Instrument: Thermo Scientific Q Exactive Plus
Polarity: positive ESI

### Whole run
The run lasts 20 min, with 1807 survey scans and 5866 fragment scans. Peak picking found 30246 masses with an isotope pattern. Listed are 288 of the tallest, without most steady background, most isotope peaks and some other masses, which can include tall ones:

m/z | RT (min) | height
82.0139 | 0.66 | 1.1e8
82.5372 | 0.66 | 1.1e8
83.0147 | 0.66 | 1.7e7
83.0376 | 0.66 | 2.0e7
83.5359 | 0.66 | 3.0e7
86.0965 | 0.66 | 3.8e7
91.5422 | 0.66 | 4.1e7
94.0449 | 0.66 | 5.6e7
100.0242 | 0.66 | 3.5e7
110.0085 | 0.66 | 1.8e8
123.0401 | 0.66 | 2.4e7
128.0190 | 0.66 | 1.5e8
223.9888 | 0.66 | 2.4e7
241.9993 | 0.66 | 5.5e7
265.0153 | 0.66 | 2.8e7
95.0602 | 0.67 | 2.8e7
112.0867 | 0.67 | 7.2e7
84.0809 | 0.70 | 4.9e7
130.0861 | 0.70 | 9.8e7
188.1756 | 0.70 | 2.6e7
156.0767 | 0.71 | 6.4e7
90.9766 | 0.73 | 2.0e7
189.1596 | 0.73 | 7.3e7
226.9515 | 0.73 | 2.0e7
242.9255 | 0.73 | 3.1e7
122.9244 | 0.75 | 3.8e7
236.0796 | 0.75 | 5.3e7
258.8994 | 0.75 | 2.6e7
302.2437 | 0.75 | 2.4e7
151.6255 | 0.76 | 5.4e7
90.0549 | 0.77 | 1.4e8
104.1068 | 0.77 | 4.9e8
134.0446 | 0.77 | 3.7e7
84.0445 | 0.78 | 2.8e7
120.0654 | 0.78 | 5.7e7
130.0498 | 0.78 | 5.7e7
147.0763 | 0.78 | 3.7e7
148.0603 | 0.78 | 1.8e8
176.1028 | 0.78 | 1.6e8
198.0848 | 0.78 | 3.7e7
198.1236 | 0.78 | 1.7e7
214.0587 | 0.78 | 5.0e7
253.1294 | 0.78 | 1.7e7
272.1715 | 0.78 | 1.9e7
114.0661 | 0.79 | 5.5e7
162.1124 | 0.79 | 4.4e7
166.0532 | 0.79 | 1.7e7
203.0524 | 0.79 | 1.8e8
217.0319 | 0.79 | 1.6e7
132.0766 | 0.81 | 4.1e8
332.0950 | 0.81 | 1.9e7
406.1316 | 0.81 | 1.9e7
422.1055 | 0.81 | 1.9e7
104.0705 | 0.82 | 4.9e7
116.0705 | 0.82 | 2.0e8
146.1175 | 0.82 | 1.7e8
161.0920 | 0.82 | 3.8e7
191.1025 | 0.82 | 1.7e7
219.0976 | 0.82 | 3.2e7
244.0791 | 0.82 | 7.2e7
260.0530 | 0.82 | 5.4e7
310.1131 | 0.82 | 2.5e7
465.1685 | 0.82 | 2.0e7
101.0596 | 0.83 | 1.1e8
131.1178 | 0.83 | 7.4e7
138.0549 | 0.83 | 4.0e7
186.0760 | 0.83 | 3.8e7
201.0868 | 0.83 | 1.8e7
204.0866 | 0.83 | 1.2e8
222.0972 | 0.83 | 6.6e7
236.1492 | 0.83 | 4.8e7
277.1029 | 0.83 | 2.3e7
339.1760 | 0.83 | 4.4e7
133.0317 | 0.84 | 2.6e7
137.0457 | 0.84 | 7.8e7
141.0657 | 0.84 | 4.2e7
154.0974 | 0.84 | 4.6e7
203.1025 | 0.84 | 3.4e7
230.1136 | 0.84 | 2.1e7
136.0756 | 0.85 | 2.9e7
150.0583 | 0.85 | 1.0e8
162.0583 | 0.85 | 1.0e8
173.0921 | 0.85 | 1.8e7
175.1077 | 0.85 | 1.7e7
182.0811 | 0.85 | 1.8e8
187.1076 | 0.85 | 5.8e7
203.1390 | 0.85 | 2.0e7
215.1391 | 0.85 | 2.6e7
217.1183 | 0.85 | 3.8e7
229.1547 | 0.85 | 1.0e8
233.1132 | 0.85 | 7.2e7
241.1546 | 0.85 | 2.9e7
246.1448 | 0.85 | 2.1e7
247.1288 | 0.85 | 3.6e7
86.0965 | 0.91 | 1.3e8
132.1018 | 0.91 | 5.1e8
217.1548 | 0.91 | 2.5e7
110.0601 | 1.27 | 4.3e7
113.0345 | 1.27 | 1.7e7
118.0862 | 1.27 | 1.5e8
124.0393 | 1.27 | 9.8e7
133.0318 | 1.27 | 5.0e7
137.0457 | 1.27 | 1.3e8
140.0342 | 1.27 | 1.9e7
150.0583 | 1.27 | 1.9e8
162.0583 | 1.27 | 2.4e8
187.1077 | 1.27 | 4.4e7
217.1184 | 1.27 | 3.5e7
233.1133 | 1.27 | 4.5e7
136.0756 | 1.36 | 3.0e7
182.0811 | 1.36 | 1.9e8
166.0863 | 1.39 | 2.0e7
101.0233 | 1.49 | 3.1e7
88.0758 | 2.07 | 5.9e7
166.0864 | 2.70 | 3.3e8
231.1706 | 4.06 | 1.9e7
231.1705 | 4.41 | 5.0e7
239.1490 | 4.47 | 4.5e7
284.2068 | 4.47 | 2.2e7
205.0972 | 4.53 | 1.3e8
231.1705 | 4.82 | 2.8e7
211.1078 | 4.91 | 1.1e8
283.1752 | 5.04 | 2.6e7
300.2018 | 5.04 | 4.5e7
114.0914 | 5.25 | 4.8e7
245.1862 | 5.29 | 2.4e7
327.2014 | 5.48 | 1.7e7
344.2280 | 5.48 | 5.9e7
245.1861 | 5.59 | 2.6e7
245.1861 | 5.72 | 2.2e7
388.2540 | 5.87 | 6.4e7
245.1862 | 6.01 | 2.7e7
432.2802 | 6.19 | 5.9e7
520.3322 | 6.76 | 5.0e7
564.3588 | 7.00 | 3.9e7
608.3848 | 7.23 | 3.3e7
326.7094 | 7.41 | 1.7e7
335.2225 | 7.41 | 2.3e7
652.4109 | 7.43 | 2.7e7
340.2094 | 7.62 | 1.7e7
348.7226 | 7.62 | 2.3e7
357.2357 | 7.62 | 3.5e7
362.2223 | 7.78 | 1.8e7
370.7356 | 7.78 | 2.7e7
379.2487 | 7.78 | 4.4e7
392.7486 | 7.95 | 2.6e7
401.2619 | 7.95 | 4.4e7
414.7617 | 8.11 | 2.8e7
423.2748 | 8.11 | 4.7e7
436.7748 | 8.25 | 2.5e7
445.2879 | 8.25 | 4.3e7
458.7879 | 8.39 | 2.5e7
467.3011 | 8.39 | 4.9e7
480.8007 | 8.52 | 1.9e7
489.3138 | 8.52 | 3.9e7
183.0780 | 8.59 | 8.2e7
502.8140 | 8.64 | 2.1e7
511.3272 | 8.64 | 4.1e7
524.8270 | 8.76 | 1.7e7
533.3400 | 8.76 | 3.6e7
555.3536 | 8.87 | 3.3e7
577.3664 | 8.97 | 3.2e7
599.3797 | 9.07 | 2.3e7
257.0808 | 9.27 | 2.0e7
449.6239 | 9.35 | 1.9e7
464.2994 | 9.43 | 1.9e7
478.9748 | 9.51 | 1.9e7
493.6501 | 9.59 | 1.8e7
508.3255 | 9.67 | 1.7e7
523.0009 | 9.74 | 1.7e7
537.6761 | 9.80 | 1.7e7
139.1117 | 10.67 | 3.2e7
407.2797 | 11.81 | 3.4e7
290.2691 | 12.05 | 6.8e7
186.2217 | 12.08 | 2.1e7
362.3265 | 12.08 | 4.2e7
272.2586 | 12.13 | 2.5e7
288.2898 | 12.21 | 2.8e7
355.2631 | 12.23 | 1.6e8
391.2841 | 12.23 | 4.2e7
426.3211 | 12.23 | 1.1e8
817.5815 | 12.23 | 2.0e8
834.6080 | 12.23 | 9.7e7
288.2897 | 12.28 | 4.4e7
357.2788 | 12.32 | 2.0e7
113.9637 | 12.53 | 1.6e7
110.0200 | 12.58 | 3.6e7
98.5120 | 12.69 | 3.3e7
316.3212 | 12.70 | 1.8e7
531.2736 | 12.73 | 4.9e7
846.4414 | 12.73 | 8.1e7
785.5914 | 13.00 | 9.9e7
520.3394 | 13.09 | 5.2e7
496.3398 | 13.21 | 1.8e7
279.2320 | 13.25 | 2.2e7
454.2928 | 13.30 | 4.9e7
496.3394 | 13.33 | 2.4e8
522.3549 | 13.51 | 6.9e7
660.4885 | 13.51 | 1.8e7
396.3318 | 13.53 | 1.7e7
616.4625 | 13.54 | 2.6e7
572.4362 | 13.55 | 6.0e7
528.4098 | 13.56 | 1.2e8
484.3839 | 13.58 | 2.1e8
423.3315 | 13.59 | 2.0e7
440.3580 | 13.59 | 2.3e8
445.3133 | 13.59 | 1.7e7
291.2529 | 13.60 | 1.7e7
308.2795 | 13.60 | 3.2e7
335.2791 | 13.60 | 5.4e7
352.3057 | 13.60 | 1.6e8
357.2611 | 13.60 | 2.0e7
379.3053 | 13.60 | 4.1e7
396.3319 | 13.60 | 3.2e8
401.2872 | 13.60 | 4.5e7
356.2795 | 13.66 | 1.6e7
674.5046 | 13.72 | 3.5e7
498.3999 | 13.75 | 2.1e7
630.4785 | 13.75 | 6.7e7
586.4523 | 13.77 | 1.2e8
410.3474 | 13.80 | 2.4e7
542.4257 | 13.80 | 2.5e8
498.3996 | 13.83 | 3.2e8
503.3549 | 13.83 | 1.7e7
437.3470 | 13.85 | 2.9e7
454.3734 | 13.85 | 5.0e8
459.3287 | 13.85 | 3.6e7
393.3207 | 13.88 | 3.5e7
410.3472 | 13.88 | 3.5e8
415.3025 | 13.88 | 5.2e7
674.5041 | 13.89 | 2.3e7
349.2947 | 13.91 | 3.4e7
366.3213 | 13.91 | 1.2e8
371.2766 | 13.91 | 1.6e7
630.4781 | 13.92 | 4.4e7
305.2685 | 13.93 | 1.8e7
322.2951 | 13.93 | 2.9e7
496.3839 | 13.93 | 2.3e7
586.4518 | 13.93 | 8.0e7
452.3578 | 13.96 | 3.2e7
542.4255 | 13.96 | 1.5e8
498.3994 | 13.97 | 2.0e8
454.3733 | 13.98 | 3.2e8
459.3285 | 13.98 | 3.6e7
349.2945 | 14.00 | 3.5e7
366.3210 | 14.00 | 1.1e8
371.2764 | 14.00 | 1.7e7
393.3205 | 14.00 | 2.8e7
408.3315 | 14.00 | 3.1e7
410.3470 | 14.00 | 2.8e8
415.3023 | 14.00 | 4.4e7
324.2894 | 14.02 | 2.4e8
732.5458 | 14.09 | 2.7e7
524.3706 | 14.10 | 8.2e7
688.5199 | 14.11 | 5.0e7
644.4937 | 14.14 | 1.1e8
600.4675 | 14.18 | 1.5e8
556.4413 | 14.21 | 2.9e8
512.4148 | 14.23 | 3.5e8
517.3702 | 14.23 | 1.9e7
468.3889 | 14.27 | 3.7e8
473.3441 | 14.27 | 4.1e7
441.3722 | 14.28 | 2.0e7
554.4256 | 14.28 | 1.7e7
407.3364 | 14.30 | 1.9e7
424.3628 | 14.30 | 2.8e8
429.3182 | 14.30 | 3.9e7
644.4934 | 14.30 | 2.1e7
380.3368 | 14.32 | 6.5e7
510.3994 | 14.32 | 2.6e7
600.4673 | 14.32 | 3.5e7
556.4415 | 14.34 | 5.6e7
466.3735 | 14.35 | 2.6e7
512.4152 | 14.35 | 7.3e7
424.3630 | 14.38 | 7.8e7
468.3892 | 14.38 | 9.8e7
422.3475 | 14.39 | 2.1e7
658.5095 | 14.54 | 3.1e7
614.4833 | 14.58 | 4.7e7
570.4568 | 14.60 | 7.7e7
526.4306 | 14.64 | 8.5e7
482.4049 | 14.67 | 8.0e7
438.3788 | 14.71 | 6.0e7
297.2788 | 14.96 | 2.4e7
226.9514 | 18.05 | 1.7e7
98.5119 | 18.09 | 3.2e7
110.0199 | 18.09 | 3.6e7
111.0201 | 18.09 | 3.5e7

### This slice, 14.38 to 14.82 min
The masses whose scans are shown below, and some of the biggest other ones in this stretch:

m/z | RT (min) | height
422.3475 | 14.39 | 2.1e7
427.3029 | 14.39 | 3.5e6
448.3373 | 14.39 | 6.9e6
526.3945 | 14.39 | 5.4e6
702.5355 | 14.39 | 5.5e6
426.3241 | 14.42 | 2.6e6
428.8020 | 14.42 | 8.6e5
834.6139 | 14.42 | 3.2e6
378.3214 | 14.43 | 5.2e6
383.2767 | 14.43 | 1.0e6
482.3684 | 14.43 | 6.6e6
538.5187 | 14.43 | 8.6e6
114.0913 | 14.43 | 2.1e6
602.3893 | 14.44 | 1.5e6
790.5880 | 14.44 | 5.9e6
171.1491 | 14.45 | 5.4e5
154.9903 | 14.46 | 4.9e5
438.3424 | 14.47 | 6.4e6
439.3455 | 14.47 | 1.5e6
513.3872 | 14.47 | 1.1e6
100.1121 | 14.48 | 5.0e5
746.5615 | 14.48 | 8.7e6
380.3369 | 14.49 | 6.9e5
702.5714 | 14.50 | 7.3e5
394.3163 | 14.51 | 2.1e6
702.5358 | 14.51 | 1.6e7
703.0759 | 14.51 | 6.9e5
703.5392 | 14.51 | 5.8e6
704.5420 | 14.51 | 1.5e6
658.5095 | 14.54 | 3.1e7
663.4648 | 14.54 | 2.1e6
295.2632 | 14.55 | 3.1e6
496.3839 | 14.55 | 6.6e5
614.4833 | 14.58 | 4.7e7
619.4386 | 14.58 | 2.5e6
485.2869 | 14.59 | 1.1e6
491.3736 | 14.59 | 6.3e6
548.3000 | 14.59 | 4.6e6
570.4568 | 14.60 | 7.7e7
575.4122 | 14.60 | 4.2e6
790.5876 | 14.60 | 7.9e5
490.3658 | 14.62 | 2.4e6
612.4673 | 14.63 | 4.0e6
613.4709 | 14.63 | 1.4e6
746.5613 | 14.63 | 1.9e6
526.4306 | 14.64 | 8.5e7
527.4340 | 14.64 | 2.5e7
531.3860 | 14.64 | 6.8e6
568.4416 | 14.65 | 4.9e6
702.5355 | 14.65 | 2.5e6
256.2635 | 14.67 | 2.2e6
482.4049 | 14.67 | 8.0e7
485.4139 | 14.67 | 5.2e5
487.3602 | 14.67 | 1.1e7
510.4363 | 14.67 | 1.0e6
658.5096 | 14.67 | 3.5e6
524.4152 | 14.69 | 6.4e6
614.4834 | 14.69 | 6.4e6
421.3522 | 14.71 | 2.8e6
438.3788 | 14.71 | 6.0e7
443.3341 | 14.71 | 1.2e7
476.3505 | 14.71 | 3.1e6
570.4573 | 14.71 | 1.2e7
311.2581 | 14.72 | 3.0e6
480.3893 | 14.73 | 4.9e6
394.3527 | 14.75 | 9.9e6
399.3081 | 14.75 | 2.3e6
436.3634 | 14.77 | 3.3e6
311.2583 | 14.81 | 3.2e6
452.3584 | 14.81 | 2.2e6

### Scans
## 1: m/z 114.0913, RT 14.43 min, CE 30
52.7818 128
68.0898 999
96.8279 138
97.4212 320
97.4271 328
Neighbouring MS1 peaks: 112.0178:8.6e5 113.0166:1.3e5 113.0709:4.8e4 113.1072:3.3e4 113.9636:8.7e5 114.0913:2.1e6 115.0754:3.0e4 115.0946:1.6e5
Best ion formula, uncertain: C6H12NO+. This scan alone may not settle the call. Much of the strong signal is not assigned to this ion.

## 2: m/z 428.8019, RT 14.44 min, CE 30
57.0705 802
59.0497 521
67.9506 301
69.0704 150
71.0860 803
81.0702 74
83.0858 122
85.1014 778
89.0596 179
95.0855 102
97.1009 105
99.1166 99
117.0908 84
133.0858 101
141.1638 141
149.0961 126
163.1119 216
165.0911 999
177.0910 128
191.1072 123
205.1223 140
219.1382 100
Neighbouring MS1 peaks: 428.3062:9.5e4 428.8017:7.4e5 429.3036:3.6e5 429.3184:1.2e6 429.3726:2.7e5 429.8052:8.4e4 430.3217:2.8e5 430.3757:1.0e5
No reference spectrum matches. Formula: undetermined. Fragments with one fitting formula: 163.1119 C11H15O+, 149.0961 C10H13O+, 141.1638 C10H21+, 117.0908 C6H13O2+, 99.1166 C7H15+, 97.1009 C7H13+, 95.0855 C7H11+, 89.0596 C4H9O2+, 85.1014 C6H13+, 83.0858 C6H11+, 81.0702 C6H9+, 71.0860 C5H11+, 69.0704 C5H9+, 59.0497 C3H7O+, 57.0705 C4H9+. Commonly read as 89.0596 (polyethylene glycol unit), though other structures fit. The spectrum may be mixed.

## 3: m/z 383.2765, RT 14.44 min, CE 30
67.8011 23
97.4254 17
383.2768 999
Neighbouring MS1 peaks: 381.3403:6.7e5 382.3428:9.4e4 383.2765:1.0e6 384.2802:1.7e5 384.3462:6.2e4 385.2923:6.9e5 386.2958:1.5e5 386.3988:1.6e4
Composition C20H40NaO5+; not identified further. This ion alone may not settle the call.

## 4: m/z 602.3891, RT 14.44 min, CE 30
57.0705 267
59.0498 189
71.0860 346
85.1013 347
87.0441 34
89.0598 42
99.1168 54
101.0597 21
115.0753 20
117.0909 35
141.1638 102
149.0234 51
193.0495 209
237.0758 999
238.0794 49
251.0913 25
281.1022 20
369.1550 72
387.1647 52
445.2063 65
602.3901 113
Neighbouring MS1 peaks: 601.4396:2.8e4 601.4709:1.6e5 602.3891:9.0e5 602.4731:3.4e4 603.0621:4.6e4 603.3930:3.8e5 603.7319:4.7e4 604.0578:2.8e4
Best ion formula, uncertain: C31H56NO10+.
Peak formulas, by exact mass: m/z 602.3901 C31H56NO10+ precursor; m/z 445.2063 C21H33O10+; m/z 387.1647 C18H27O9+; m/z 237.0758 C12H13O5+; m/z 193.0495 C10H9O4+; m/z 149.0234 C8H5O3+; m/z 141.1638 C10H21+; m/z 99.1168 C7H15+; m/z 89.0598 C4H9O2+; m/z 85.1013 C6H13+; m/z 71.0860 C5H11+; m/z 59.0498 C3H7O+; m/z 57.0705 C4H9+

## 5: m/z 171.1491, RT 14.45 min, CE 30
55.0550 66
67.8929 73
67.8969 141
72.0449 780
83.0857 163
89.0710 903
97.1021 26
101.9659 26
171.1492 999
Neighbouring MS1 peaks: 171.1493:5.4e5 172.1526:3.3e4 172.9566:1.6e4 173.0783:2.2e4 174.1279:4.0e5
C9H19N2O+; most likely C9H18N2O as [M+H]+. No structure assigned.
Peak formulas, by exact mass: m/z 171.1492 C9H19N2O+ precursor; m/z 89.0710 C3H9N2O+ (C6H10 lost); m/z 83.0857 C6H11+ (C3H8N2O lost); m/z 72.0449 C3H6NO+ (C6H13N lost); m/z 55.0550 C4H7+
Ranked candidates for C9H18N2O [M+H]+: 0.28 3-Cyclohexyl-1,1-dimethylurea, CN(C)C(=O)NC1CCCCC1; 0.72 none of these

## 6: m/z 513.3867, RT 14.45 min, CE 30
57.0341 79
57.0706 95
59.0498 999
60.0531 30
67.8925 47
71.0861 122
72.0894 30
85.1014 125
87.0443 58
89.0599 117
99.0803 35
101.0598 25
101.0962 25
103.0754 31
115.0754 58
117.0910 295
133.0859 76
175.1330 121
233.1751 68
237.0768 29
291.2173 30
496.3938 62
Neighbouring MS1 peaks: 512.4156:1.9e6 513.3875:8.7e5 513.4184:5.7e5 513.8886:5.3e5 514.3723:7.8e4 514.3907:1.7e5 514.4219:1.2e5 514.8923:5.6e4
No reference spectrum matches. Formula: undetermined. Fragments with one fitting formula: 117.0910 C6H13O2+, 115.0754 C6H11O2+, 89.0599 C4H9O2+, 87.0443 C4H7O2+, 85.1014 C6H13+, 71.0861 C5H11+. The spectrum may be mixed.

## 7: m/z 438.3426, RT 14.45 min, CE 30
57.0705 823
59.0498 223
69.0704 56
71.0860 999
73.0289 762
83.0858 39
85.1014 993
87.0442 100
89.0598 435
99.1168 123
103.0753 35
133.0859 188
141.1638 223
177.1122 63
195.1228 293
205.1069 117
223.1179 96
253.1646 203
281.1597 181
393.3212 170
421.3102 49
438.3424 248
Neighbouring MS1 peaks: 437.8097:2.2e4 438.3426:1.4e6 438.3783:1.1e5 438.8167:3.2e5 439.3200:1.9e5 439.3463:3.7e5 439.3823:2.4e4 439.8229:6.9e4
C22H48NO7+; most likely C22H44O7 as [M+NH4]+. No structure assigned.
Peak formulas, by exact mass: m/z 438.3424 C22H48NO7+ precursor; m/z 393.3212 C21H45O6+ (CH3NO lost); m/z 281.1597 C12H25O7+; m/z 253.1646 C11H25O6+; m/z 223.1179 C9H19O6+; m/z 205.1069 C9H17O5+; m/z 195.1228 C8H19O5+; m/z 177.1122 C8H17O4+; m/z 141.1638 C10H21+; m/z 99.1168 C7H15+; m/z 89.0598 C4H9O2+; m/z 87.0442 C4H7O2+; m/z 85.1014 C6H13+; m/z 73.0289 C3H5O2+; m/z 71.0860 C5H11+; m/z 69.0704 C5H9+; m/z 59.0498 C3H7O+; m/z 57.0705 C4H9+

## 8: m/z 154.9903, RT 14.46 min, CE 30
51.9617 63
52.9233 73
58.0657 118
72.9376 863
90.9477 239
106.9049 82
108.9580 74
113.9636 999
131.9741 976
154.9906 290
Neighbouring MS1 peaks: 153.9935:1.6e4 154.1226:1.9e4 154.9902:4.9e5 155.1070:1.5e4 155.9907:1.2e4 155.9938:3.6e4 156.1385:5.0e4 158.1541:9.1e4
Reads as inorganic or metal-containing ion.

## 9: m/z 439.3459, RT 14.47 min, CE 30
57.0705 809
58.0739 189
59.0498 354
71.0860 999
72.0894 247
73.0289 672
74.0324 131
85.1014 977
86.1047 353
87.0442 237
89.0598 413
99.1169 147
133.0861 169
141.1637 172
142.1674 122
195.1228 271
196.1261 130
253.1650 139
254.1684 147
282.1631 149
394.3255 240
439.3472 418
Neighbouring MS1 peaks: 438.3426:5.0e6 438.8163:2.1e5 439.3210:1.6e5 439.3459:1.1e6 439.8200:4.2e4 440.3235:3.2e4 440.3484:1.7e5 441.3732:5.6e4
C22H48NO7+; most likely C22H44O7 as [M+NH4]+. No structure assigned. What was isolated is the M+1 isotope of that ion.

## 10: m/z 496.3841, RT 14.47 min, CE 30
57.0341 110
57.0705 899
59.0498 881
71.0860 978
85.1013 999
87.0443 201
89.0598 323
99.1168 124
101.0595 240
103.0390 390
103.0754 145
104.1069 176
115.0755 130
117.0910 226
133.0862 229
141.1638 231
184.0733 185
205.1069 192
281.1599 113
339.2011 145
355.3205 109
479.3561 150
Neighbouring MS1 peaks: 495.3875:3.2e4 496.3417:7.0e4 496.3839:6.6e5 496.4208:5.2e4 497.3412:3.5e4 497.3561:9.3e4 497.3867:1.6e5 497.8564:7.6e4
Best ion formula, uncertain: C25H54NO8+.
Peak formulas, by exact mass: m/z 355.3205 C22H43O3+; m/z 339.2011 C15H31O8+; m/z 281.1599 C12H25O7+; m/z 205.1069 C9H17O5+; m/z 141.1638 C10H21+; m/z 117.0910 C6H13O2+; m/z 115.0755 C6H11O2+; m/z 103.0754 C5H11O2+; m/z 103.0390 C4H7O3+; m/z 101.0595 C5H9O2+; m/z 99.1168 C7H15+; m/z 89.0598 C4H9O2+; m/z 87.0443 C4H7O2+; m/z 85.1013 C6H13+; m/z 71.0860 C5H11+; m/z 59.0498 C3H7O+; m/z 57.0705 C4H9+; m/z 57.0341 C3H5O+

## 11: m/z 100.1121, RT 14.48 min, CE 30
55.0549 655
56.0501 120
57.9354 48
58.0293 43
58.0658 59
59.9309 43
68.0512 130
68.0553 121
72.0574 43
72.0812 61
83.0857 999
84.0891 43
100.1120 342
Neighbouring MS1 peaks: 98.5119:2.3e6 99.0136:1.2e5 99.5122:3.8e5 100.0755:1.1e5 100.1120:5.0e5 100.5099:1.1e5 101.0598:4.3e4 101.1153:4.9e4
C6H14N+; most likely C6H13N as [M+H]+. No structure assigned. Class: Organonitrogen compounds. The spectrum may be mixed.
Peak formulas, by exact mass: m/z 100.1120 C6H14N+ precursor; m/z 83.0857 C6H11+ (NH3 lost); m/z 72.0812 C4H10N+ (C2H4 lost); m/z 58.0658 C3H8N+ (C3H6 lost); m/z 56.0501 C3H6N+ (C3H8 lost); m/z 55.0549 C4H7+ (C2H7N lost)
Ranked candidates for C6H13N [M+H]+: 0.12 Cyclohexylamine, NC1CCCCC1; 0.04 2,2,3,3-tetramethylaziridine, CC1(C)NC1(C)C; 0.84 none of these

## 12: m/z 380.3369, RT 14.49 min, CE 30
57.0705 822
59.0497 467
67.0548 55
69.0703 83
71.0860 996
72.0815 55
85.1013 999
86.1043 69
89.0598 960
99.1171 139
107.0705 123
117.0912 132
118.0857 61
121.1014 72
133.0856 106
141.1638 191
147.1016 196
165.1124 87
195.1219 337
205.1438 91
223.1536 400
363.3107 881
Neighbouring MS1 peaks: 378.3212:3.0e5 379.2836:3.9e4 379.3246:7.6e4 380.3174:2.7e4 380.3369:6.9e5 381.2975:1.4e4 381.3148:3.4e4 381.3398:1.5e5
[M+NH4]+ of C20H42O5; a weak lead is 2-[2-[2-[2-(5-methylundecoxy)ethoxy]ethoxy]ethoxy]ethanol, CCCCCCC(C)CCCCOCCOCCOCCOCCO or something close to it. Class: Organooxygen compounds.
Peak formulas, by exact mass: m/z 363.3107 C20H43O5+ (NH3 lost); m/z 223.1536 C10H23O5+; m/z 205.1438 C10H21O4+; m/z 195.1219 C8H19O5+; m/z 165.1124 C7H17O4+; m/z 147.1016 C7H15O3+; m/z 141.1638 C10H21+; m/z 121.1014 C9H13+; m/z 117.0912 C6H13O2+; m/z 107.0705 C4H11O3+; m/z 99.1171 C7H15+; m/z 85.1013 C6H13+; m/z 71.0860 C5H11+; m/z 69.0703 C5H9+; m/z 67.0548 C5H7+; m/z 59.0497 C3H7O+; m/z 57.0705 C4H9+

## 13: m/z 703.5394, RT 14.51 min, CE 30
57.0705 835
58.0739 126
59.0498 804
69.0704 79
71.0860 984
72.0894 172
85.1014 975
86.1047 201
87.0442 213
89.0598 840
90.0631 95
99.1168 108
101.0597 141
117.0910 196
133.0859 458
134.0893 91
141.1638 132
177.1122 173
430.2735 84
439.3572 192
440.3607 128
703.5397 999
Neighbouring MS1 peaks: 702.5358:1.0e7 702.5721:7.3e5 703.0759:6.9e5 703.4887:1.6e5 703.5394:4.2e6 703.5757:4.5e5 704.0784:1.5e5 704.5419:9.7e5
C35H76NO12+; most likely C35H72O12 as [M+NH4]+. No structure assigned. What was isolated is the M+1 isotope of that ion.

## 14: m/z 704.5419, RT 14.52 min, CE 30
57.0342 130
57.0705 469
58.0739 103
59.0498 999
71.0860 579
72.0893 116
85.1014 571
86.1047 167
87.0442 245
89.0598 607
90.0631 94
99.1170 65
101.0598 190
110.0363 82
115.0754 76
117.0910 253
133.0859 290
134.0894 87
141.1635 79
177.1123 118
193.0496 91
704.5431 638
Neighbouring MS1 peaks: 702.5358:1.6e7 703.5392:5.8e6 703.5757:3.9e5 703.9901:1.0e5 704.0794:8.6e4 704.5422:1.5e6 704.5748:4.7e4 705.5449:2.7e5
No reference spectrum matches. Tentative formulas, best first: C37H74N3O9+ 0.30. Fragments with one fitting formula: 141.1635 C10H21+, 117.0910 C6H13O2+, 115.0754 C6H11O2+, 101.0598 C5H9O2+, 99.1170 C7H15+, 89.0598 C4H9O2+, 87.0442 C4H7O2+, 85.1014 C6H13+, 71.0860 C5H11+, 59.0498 C3H7O+. Commonly read as 89.0598 (polyethylene glycol unit), though other structures fit.

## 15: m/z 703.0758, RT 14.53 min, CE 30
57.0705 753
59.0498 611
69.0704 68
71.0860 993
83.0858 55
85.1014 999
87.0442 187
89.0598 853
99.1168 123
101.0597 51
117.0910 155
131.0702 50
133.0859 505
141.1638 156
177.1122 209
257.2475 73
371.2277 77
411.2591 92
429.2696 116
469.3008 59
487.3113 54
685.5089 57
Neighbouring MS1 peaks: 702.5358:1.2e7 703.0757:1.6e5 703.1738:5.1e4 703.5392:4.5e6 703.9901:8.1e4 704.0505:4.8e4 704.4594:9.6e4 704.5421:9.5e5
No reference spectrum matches. Tentative formulas, best first: C28H24NaO20+ 0.39; C30H23O20+ 0.21; C23H28O23P+ 0.17. Fragments with one fitting formula: 141.1638 C10H21+, 117.0910 C6H13O2+, 101.0597 C5H9O2+, 99.1168 C7H15+, 89.0598 C4H9O2+, 87.0442 C4H7O2+, 85.1014 C6H13+, 83.0858 C6H11+, 71.0860 C5H11+, 69.0704 C5H9+, 59.0498 C3H7O+. Commonly read as 89.0598 (polyethylene glycol unit), though other structures fit. The spectrum may be mixed.

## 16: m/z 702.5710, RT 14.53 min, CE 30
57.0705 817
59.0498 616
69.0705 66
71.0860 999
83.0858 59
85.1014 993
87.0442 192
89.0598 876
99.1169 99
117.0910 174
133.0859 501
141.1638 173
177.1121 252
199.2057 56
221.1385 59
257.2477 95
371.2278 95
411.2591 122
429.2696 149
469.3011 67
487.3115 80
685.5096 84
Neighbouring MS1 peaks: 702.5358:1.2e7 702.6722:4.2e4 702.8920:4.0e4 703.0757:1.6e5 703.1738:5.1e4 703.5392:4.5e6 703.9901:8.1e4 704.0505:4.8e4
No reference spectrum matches. Formula: undetermined. Fragments with one fitting formula: 141.1638 C10H21+, 117.0910 C6H13O2+, 99.1169 C7H15+, 89.0598 C4H9O2+, 87.0442 C4H7O2+, 85.1014 C6H13+, 83.0858 C6H11+, 71.0860 C5H11+, 69.0705 C5H9+. Commonly read as 89.0598 (polyethylene glycol unit), though other structures fit. The spectrum may be mixed.

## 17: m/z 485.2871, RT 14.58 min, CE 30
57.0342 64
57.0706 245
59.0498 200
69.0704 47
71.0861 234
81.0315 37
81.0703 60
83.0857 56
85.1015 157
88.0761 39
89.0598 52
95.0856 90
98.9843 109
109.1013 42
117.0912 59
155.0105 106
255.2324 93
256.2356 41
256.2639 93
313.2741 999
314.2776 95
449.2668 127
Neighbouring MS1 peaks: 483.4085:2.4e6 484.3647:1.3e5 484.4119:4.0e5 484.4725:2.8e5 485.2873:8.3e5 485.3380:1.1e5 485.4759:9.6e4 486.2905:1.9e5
Probably LPG 16:0, C22H45O9P, as [M+H]+.
Peak formulas, by exact mass: m/z 449.2668 C22H42O7P+ (2 H2O lost); m/z 313.2741 C19H37O3+; m/z 255.2324 C16H31O2+; m/z 155.0105 C3H8O5P+; m/z 117.0912 C6H13O2+; m/z 109.1013 C8H13+; m/z 98.9843 H4O4P+; m/z 95.0856 C7H11+; m/z 89.0598 C4H9O2+; m/z 85.1015 C6H13+; m/z 83.0857 C6H11+; m/z 81.0703 C6H9+; m/z 71.0861 C5H11+; m/z 69.0704 C5H9+; m/z 59.0498 C3H7O+; m/z 57.0706 C4H9+; m/z 57.0342 C3H5O+

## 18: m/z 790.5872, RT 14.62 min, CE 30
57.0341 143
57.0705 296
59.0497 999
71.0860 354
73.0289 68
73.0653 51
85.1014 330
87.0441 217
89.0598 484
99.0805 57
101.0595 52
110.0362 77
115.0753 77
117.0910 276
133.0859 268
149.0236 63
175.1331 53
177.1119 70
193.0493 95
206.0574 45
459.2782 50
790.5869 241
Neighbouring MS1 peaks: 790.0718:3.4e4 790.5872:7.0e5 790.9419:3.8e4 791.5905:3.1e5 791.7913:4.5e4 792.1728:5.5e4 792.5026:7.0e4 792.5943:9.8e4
C39H84NO14+; most likely C39H80O14 as [M+NH4]+. No structure assigned.
Peak formulas, by exact mass: m/z 790.5869 C39H84NO14+ precursor; m/z 193.0493 C10H9O4+; m/z 177.1119 C8H17O4+; m/z 175.1331 C9H19O3+; m/z 149.0236 C8H5O3+; m/z 117.0910 C6H13O2+; m/z 115.0753 C6H11O2+; m/z 101.0595 C5H9O2+; m/z 99.0805 C6H11O+; m/z 89.0598 C4H9O2+; m/z 87.0441 C4H7O2+; m/z 85.1014 C6H13+; m/z 73.0653 C4H9O+; m/z 73.0289 C3H5O2+; m/z 71.0860 C5H11+; m/z 59.0497 C3H7O+; m/z 57.0705 C4H9+; m/z 57.0341 C3H5O+
Ranked candidates for C39H80O14 [M+NH4]+: 0.15 CCCCCCCCCCOCC(C)OCC(C)OCC(C)OCCOCCOCCOCCOCCOCCOCCOCCOCCOCCO (in silico); 0.03 CCCCCCCCCCCCCOCCOCCOCCOCCOCCOCCOCCOCCOCCOCCOCCOCCOCCO; 0.82 none of these

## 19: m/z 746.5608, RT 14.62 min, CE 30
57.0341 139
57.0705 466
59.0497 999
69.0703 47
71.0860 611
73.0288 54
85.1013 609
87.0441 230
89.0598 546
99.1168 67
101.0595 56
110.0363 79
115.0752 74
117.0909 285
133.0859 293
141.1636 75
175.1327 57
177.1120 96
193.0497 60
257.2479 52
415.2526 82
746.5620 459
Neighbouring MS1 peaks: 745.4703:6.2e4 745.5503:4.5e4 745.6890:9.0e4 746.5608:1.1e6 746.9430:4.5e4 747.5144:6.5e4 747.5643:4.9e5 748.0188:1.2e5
C37H80NO13+; most likely C37H76O13 as [M+NH4]+. No structure assigned.
Peak formulas, by exact mass: m/z 746.5620 C37H80NO13+ precursor; m/z 415.2526 C18H39O10+; m/z 257.2479 C16H33O2+; m/z 193.0497 C10H9O4+; m/z 177.1120 C8H17O4+; m/z 175.1327 C9H19O3+; m/z 141.1636 C10H21+; m/z 117.0909 C6H13O2+; m/z 115.0752 C6H11O2+; m/z 101.0595 C5H9O2+; m/z 99.1168 C7H15+; m/z 89.0598 C4H9O2+; m/z 87.0441 C4H7O2+; m/z 85.1013 C6H13+; m/z 73.0288 C3H5O2+; m/z 71.0860 C5H11+; m/z 69.0703 C5H9+; m/z 59.0497 C3H7O+; m/z 57.0705 C4H9+; m/z 57.0341 C3H5O+
Ranked candidates for C37H76O13 [M+NH4]+: 0.18 CCCCCCCCCCOCC(C)OCC(C)OCC(C)OCCOCCOCCOCCOCCOCCOCCOCCOCCO (in silico); 0.82 none of these

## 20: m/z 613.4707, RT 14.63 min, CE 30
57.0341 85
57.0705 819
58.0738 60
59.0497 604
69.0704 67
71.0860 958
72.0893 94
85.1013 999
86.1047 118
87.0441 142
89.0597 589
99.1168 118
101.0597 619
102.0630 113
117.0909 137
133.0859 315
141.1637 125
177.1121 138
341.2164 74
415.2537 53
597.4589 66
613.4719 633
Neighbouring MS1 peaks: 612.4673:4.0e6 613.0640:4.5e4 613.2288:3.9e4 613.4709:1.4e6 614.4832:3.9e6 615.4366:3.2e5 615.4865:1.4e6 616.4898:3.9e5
C31H66NO10+; most likely C31H62O10 as [M+NH4]+. No structure assigned. What was isolated is the M+1 isotope of that ion.

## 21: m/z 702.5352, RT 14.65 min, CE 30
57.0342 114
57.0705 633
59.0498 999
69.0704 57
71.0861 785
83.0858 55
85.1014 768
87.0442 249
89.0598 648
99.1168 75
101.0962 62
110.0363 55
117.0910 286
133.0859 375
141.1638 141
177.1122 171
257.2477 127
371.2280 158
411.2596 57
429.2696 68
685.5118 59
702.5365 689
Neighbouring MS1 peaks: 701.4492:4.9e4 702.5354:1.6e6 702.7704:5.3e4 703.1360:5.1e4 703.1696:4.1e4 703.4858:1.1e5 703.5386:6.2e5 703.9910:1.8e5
C35H76NO12+; most likely C35H72O12 as [M+NH4]+. No structure assigned. Class: Organooxygen compounds.
Peak formulas, by exact mass: m/z 702.5365 C35H76NO12+ precursor; m/z 685.5118 C35H73O12+ (NH3 lost); m/z 429.2696 C19H41O10+; m/z 371.2280 C16H35O9+; m/z 257.2477 C16H33O2+; m/z 177.1122 C8H17O4+; m/z 141.1638 C10H21+; m/z 117.0910 C6H13O2+; m/z 101.0962 C6H13O+; m/z 99.1168 C7H15+; m/z 89.0598 C4H9O2+; m/z 87.0442 C4H7O2+; m/z 85.1014 C6H13+; m/z 83.0858 C6H11+; m/z 71.0861 C5H11+; m/z 69.0704 C5H9+; m/z 59.0498 C3H7O+; m/z 57.0705 C4H9+; m/z 57.0342 C3H5O+
Ranked candidates for C35H72O12 [M+NH4]+: 0.15 CCCCCCCCCCOCC(C)OCC(C)OCC(C)OCCOCCOCCOCCOCCOCCOCCOCCO (in silico); 0.04 CCCCCCCCCCCCCOCCOCCOCCOCCOCCOCCOCCOCCOCCOCCOCCO; 0.81 none of these

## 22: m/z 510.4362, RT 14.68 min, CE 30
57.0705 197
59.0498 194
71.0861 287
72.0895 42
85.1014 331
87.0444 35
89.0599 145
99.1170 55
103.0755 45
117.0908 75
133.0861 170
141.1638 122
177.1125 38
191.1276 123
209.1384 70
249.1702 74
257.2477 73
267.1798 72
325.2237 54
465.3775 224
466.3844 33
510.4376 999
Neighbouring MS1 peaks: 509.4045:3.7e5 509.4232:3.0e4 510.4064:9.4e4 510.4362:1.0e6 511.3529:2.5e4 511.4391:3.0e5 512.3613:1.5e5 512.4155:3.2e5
[M+NH4]+ of C27H56O7; a weak lead is CCCCCCCCCCCCOCC(C)OCC(C)OCC(C)OCCOCCOCCO or something close to it. Class: Organooxygen compounds.
Peak formulas, by exact mass: m/z 510.4376 C27H60NO7+ precursor; m/z 465.3775 C25H53O7+ (C2H7N lost); m/z 267.1798 C12H27O6+; m/z 257.2477 C16H33O2+; m/z 249.1702 C12H25O5+; m/z 209.1384 C9H21O5+; m/z 191.1276 C9H19O4+; m/z 141.1638 C10H21+; m/z 117.0908 C6H13O2+; m/z 103.0755 C5H11O2+; m/z 99.1170 C7H15+; m/z 87.0444 C4H7O2+; m/z 85.1014 C6H13+; m/z 71.0861 C5H11+; m/z 59.0498 C3H7O+; m/z 57.0705 C4H9+
Ranked candidates for C27H56O7 [M+NH4]+: 0.11 CCCCCCCCCCCCOCC(C)OCC(C)OCC(C)OCCOCCOCCO; 0.89 none of these

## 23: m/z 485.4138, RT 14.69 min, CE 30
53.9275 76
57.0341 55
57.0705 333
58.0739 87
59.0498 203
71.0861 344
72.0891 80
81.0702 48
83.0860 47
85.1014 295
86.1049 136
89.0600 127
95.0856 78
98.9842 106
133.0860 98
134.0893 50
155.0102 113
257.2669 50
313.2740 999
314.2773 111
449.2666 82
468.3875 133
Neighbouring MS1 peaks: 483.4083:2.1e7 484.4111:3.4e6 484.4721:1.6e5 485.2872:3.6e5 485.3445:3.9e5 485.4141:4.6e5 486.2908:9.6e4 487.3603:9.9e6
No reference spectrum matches. Formula: undetermined. Fragments with one fitting formula: 95.0856 C7H11+, 89.0600 C4H9O2+, 85.1014 C6H13+, 71.0861 C5H11+, 57.0341 C3H5O+. The spectrum may be mixed.

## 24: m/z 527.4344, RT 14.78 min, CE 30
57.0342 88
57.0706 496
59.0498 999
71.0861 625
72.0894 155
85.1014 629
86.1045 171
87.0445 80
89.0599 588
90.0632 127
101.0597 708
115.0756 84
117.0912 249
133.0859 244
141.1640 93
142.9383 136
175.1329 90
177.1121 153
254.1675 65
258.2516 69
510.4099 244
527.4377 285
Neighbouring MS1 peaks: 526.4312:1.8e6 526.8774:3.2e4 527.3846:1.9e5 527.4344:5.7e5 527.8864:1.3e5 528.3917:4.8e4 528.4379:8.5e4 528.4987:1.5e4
C27H60NO8+; most likely C27H56O8 as [M+NH4]+. No structure assigned. What was isolated is the M+1 isotope of that ion.

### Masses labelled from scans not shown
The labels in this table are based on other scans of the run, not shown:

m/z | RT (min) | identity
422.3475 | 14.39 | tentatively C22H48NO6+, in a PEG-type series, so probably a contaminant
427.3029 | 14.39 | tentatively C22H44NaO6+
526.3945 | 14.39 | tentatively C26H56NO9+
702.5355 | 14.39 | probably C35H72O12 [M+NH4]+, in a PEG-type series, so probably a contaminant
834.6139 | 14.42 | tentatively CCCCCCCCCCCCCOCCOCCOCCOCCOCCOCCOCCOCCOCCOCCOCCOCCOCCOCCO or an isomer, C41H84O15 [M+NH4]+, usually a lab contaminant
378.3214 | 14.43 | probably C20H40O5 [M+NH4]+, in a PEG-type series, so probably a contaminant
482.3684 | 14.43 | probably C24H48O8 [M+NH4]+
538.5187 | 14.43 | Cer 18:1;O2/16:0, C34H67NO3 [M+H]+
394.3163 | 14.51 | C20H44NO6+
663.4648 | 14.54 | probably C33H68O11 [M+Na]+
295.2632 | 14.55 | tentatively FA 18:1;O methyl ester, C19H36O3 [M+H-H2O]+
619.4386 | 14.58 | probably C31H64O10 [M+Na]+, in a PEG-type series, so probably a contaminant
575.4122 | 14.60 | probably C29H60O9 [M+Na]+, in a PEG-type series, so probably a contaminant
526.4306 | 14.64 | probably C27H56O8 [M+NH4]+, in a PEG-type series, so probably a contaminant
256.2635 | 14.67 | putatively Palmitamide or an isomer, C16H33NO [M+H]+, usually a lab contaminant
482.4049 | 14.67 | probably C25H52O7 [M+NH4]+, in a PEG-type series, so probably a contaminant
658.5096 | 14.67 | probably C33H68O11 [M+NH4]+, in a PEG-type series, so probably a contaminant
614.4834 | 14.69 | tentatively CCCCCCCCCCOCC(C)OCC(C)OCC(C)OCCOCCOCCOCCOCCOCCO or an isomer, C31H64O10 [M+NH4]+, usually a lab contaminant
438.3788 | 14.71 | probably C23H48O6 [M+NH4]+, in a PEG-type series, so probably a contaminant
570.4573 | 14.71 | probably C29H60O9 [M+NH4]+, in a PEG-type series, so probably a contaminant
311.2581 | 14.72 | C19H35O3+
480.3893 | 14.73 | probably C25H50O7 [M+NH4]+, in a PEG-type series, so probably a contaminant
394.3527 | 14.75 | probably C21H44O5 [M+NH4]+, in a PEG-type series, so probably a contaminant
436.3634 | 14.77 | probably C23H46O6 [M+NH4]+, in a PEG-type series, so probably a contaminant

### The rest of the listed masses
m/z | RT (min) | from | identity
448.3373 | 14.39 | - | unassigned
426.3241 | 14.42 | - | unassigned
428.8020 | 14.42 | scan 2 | unassigned
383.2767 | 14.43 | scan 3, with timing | probably [M+Na]+ of the molecule that gives 378.3214 (C20H40O5), in a PEG-type series, so probably a contaminant
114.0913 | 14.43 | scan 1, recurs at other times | tentatively C6H12NO+ (the spectrum may be mixed) (perhaps background, or a peak's tail)
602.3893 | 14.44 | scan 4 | tentatively C31H56NO10+
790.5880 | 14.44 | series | probably an ethoxylated polymer, in a series with steps of C2H4O
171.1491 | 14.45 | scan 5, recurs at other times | probably C9H18N2O [M+H]+ (perhaps background, or a peak's tail)
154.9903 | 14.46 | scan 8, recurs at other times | probably an inorganic or metal-containing ion (perhaps background, or a peak's tail)
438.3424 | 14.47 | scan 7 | probably C22H44O7 [M+NH4]+
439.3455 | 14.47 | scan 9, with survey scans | probably an isotope peak of 438.3424
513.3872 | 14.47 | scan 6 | unassigned
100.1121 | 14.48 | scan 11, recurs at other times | probably C6H13N [M+H]+ (the spectrum may be mixed) (perhaps background, or a peak's tail)
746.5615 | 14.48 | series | probably an ethoxylated polymer, in a series with steps of C2H4O
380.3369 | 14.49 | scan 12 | tentatively 2-[2-[2-[2-(5-methylundecoxy)ethoxy]ethoxy]ethoxy]ethanol or an isomer, C20H42O5 [M+NH4]+, usually a lab contaminant
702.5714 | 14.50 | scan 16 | unassigned
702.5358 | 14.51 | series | probably an ethoxylated polymer, in a series with steps of C2H4O
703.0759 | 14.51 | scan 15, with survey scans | probably an isotope peak of 702.5714
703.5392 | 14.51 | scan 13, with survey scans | probably an isotope peak of 702.5358
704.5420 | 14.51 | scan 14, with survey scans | probably an isotope peak of 702.5358
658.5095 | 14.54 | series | probably an ethoxylated polymer, in a series with steps of C2H4O
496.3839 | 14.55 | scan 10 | tentatively C25H54NO8+
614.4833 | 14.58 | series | probably an ethoxylated polymer, in a series with steps of C2H4O
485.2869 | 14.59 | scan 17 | likely LPG 16:0, C22H45O9P [M+H]+
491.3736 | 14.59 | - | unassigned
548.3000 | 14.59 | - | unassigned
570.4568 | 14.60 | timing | probably [M+NH4]+ of the molecule that gives 575.4122 (C29H60O9), in a PEG-type series, so probably a contaminant
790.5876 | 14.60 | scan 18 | probably C39H80O14 [M+NH4]+
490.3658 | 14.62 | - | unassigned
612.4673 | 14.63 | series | probably an ethoxylated polymer, in a series with steps of C2H4O
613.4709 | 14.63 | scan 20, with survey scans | probably an isotope peak of 612.4673
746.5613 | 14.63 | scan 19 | probably C37H76O13 [M+NH4]+
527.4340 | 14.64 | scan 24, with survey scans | probably an isotope peak of 526.4306
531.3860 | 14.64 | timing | probably [M+Na]+ of the molecule that gives 526.4306 (C27H56O8), in a PEG-type series, so probably a contaminant
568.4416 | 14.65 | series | probably an ethoxylated polymer, in a series with steps of C2H4O
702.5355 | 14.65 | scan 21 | probably C35H72O12 [M+NH4]+, in a PEG-type series, so probably a contaminant
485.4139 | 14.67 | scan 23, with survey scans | probably an isotope peak of 482.4049
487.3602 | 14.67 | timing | probably [M+Na]+ of the molecule that gives 482.4049 (C25H52O7), in a PEG-type series, so probably a contaminant
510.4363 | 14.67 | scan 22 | tentatively CCCCCCCCCCCCOCC(C)OCC(C)OCC(C)OCCOCCOCCO or an isomer, C27H56O7 [M+NH4]+, usually a lab contaminant
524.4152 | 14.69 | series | probably an ethoxylated polymer, in a series with steps of C2H4O
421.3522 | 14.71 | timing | probably [M+H]+ of the molecule that gives 438.3788 (C23H48O6), in a PEG-type series, so probably a contaminant
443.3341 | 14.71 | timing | probably [M+Na]+ of the molecule that gives 438.3788 (C23H48O6), in a PEG-type series, so probably a contaminant
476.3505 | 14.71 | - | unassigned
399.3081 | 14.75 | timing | probably [M+Na]+ of the molecule that gives 394.3527 (C21H44O5), in a PEG-type series, so probably a contaminant
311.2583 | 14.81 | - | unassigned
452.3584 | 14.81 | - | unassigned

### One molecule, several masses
- At 14.43 min, 2 masses probably come from one molecule, C20H40O5, in a PEG-type series, so probably a contaminant: 378.3214 [M+NH4]+ and 383.2767 [M+Na]+.
- At 14.60 min, 2 masses probably come from one molecule, C29H60O9, in a PEG-type series, so probably a contaminant: 575.4122 [M+Na]+ and 570.4568 [M+NH4]+.
- At 14.64 min, 2 masses probably come from one molecule, C27H56O8, in a PEG-type series, so probably a contaminant: 526.4306 [M+NH4]+ and 531.3860 [M+Na]+.
- At 14.67 min, 2 masses probably come from one molecule, C25H52O7, in a PEG-type series, so probably a contaminant: 482.4049 [M+NH4]+ and 487.3602 [M+Na]+.
- At 14.71 min, 3 masses probably come from one molecule, C23H48O6, in a PEG-type series, so probably a contaminant: 438.3788 [M+NH4]+, 421.3522 [M+H]+ and 443.3341 [M+Na]+.
- At 14.75 min, 2 masses probably come from one molecule, C21H44O5, in a PEG-type series, so probably a contaminant: 394.3527 [M+NH4]+ and 399.3081 [M+Na]+.